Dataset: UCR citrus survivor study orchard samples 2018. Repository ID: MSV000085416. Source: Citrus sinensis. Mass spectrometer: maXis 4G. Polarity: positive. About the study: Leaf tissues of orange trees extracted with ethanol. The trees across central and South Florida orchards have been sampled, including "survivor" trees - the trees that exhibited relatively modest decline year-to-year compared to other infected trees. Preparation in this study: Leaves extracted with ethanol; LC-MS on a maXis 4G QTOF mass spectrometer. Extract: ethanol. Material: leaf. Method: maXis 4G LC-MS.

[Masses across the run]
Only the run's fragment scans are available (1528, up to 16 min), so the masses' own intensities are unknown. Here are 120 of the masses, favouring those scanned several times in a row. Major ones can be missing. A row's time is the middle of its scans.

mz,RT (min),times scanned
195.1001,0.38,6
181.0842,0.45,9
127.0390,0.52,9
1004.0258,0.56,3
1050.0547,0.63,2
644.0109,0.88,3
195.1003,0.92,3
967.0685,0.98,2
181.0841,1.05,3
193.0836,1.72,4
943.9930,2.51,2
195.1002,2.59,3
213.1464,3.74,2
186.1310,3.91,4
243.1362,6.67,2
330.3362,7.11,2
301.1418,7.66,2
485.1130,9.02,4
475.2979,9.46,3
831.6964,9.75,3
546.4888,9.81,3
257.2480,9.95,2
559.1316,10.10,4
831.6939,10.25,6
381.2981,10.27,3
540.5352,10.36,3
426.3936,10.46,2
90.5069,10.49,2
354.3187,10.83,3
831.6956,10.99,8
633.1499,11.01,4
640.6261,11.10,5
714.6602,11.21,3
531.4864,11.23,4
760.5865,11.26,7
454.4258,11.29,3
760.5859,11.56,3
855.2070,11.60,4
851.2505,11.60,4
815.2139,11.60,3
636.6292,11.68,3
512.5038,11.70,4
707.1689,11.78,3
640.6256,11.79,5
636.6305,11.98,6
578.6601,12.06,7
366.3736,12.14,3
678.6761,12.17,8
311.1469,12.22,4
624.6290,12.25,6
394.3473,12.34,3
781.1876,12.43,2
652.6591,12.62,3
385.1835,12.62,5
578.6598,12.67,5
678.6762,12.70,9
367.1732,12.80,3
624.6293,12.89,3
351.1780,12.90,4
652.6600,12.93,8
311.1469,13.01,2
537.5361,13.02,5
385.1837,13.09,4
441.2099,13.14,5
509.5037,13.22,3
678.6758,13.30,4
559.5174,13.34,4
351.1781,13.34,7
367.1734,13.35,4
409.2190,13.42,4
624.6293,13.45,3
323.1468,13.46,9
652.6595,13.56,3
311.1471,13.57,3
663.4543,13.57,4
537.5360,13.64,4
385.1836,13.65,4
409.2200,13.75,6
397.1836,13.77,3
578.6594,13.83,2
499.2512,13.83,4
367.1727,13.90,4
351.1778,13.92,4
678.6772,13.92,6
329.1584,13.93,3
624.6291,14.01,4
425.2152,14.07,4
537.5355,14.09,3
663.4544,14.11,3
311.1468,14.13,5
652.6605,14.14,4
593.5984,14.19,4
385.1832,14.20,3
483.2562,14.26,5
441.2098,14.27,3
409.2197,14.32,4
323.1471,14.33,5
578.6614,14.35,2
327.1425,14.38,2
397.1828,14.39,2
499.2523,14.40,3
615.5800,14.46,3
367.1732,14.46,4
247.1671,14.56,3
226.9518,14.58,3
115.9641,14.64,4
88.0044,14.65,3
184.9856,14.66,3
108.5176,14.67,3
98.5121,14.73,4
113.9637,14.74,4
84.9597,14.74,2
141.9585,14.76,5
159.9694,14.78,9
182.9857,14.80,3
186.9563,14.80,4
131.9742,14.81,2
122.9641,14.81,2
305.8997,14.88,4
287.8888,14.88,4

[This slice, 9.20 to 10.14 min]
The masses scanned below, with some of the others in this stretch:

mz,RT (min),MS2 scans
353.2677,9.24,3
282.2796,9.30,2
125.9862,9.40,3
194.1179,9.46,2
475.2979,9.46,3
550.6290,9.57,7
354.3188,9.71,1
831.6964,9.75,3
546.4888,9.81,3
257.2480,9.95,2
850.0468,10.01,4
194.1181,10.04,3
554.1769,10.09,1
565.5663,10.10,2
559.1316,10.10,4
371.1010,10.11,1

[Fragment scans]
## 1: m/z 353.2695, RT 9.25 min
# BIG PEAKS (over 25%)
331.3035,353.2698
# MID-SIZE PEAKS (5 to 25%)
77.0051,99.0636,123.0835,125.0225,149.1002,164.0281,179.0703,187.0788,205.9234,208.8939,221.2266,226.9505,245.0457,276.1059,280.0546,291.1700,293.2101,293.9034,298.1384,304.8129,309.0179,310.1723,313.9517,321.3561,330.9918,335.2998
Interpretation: Precursor loses C5H8O4 to 221.2266.

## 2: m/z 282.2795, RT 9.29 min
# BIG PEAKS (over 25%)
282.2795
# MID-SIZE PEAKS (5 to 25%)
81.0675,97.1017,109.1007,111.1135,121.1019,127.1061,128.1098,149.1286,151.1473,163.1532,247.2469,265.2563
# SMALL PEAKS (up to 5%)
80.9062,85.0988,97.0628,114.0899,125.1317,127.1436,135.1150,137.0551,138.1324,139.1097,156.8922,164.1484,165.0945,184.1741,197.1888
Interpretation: The ion is C18H36NO+.

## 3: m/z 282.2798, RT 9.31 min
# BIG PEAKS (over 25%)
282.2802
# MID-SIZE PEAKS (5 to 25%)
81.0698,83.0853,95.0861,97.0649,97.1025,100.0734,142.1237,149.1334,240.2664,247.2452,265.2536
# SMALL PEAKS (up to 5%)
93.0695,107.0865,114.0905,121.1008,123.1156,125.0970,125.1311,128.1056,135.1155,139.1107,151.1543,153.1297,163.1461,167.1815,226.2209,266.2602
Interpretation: The ion is C18H36NO+.

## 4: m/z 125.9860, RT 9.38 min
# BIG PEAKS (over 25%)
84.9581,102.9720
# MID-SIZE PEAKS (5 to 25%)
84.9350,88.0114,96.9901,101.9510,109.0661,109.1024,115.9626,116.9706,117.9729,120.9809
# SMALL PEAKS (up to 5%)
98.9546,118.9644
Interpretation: Reads as inorganic or metal-containing ion.

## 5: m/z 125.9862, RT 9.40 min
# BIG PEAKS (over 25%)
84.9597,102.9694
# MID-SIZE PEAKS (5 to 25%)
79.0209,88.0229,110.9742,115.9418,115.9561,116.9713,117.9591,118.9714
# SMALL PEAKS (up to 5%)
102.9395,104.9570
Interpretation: Reads as inorganic or metal-containing ion.

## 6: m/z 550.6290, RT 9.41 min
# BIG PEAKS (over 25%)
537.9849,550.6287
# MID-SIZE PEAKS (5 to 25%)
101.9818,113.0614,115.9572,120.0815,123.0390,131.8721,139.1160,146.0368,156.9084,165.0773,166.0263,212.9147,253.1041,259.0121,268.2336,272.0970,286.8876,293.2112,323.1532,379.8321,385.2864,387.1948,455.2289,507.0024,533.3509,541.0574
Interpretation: Best ion formula, uncertain: C38H80N+. Much of the strong signal is not assigned to this ion.

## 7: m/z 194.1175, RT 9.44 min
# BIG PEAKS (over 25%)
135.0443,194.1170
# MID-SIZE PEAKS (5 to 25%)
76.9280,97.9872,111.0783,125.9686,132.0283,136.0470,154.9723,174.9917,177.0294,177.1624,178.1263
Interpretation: Best ion formula, uncertain: C11H16NO2+.

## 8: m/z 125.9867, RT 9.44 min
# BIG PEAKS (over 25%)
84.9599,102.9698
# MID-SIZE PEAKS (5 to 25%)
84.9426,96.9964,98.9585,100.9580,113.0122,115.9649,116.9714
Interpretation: Reads as inorganic or metal-containing ion. This scan alone may not settle the call.

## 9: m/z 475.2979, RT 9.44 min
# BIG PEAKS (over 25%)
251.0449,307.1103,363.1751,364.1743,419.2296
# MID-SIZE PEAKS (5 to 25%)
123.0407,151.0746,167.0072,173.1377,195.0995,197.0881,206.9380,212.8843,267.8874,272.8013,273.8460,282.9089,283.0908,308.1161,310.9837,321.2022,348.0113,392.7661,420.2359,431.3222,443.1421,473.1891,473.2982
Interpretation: Best ion formula, uncertain: C28H44O4P+. This scan alone may not settle the call.

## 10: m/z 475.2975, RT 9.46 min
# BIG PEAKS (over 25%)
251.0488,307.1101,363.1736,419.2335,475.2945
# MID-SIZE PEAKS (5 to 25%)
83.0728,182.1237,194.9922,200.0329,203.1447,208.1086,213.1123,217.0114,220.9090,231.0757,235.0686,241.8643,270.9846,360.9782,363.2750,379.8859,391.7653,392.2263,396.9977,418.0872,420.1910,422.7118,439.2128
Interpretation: Best ion formula, uncertain: C28H44O4P+.

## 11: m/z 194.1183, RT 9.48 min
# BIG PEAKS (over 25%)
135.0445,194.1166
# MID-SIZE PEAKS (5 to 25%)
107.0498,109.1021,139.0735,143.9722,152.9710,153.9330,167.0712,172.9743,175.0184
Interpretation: Best ion formula, uncertain: C11H16NO2+. This scan alone may not settle the call.

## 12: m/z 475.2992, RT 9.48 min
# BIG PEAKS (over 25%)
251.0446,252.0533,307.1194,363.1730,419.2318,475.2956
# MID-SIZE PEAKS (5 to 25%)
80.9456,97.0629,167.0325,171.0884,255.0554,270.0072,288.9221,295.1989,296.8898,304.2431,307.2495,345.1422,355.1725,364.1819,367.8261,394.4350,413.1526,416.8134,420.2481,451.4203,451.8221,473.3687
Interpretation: Best ion formula, uncertain: C27H43N2O3S+. Much of the strong signal is not assigned to this ion.

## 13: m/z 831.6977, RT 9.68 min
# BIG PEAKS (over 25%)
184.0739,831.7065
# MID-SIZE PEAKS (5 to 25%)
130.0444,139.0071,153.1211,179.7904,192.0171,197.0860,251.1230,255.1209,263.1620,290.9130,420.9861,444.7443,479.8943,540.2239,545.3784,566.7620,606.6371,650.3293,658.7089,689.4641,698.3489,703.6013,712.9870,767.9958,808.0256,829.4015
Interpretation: Best ion formula, uncertain: C47H96N2O7P+. This scan alone may not settle the call. Much of the strong signal is not assigned to this ion.

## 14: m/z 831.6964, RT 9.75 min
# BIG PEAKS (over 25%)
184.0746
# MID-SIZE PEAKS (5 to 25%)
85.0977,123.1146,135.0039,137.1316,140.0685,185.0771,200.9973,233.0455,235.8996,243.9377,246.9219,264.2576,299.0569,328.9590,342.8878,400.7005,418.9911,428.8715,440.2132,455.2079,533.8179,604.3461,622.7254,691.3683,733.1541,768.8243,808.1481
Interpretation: C47H96N2O7P+; most likely C47H92NO7P as [M+NH4]+. No structure assigned.
Peak assignments:
- 137.1316: C10H17+

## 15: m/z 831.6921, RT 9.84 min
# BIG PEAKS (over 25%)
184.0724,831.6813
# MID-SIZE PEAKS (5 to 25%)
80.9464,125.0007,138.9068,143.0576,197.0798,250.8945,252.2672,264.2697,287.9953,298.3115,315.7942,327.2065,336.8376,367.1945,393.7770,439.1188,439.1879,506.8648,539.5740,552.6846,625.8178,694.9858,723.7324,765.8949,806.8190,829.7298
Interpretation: Best ion formula, uncertain: C47H96N2O7P+.
Peak assignments:
- 143.0576: C2H12N2O3P+
- 184.0724: C5H15NO4P+
- 197.0798: C10H13O4+
- 252.2672: C17H34N+
- 264.2697: C18H34N+
- 298.3115: C19H40NO+
- 539.5740: C36H75O2+
- 723.7324: C46H95N2O3+

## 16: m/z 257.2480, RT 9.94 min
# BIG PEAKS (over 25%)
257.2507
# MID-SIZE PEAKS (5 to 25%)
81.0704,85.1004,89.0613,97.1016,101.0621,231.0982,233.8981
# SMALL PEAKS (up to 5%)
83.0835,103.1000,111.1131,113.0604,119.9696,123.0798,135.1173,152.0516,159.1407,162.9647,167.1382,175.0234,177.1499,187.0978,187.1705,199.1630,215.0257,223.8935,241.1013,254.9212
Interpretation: Fragments with one fitting formula: 97.1016 C7H13+, 85.1004 C6H13+.

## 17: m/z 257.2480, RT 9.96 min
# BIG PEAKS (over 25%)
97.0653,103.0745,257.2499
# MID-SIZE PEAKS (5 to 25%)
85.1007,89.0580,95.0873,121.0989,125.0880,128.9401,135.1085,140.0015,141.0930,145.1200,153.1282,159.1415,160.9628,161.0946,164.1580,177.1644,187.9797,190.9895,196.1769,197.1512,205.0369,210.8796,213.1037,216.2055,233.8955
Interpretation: Fragments with one fitting formula: 85.1007 C6H13+.

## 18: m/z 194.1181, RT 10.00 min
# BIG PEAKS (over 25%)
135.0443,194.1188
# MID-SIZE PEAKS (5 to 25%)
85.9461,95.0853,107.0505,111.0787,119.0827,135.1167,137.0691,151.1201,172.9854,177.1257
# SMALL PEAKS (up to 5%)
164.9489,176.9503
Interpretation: Best ion formula, uncertain: C11H16NO2+.

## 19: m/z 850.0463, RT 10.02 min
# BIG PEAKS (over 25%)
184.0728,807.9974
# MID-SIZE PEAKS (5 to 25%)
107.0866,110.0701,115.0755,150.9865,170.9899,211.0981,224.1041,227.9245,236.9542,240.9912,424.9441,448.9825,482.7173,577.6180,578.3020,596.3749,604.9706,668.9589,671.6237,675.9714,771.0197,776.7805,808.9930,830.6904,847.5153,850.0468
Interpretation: Precursor loses C3H6 to 807.9974. Fragments with one fitting formula: 115.0755 C6H11O2+.

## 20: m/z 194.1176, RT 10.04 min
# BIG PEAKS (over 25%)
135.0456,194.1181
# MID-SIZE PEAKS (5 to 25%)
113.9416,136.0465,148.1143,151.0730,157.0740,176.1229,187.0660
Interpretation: Best ion formula, uncertain: C11H16NO2+.

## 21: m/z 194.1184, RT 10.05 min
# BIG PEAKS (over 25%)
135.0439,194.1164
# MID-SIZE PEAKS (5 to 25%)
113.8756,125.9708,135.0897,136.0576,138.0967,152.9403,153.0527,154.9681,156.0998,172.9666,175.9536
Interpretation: Best ion formula, uncertain: C11H16NO2+. This scan alone may not settle the call.

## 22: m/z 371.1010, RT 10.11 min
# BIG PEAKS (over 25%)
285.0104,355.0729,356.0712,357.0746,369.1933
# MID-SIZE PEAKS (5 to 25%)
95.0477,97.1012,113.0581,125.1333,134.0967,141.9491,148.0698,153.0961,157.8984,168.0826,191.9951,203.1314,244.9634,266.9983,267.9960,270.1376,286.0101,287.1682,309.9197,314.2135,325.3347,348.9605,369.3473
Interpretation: Reads as siloxane background ion. This scan alone may not settle the call.

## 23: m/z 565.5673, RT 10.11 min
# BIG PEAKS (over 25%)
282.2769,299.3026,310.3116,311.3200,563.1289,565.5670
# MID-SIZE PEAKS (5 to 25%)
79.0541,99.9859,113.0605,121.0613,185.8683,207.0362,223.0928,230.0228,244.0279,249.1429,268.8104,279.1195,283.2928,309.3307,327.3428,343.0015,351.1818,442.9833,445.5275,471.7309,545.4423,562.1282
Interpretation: Best ion formula, uncertain: C36H73N2O2+.

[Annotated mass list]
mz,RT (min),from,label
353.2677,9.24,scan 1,unassigned
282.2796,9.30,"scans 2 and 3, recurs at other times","probably C18H36NO+ (perhaps background, or a peak's tail)"
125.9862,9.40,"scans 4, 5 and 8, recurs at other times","probably an inorganic or metal-containing ion (perhaps background, or a peak's tail)"
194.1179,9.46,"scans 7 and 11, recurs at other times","tentatively C11H16NO2+ (perhaps background, or a peak's tail)"
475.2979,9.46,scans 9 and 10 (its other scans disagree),tentatively C28H44O4P+
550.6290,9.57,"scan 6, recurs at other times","tentatively C38H80N+ (the spectrum may be mixed) (perhaps background, or a peak's tail)"
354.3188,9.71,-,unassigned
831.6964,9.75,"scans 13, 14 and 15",probably C47H92NO7P [M+NH4]+
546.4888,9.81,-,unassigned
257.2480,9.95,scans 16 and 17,unassigned
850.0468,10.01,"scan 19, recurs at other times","unassigned (perhaps background, or a peak's tail)"
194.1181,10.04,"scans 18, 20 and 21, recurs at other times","tentatively C11H16NO2+ (perhaps background, or a peak's tail)"
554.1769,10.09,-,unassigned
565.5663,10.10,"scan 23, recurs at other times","tentatively C36H73N2O2+ (perhaps background, or a peak's tail)"
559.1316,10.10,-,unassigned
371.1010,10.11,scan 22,probably a siloxane background ion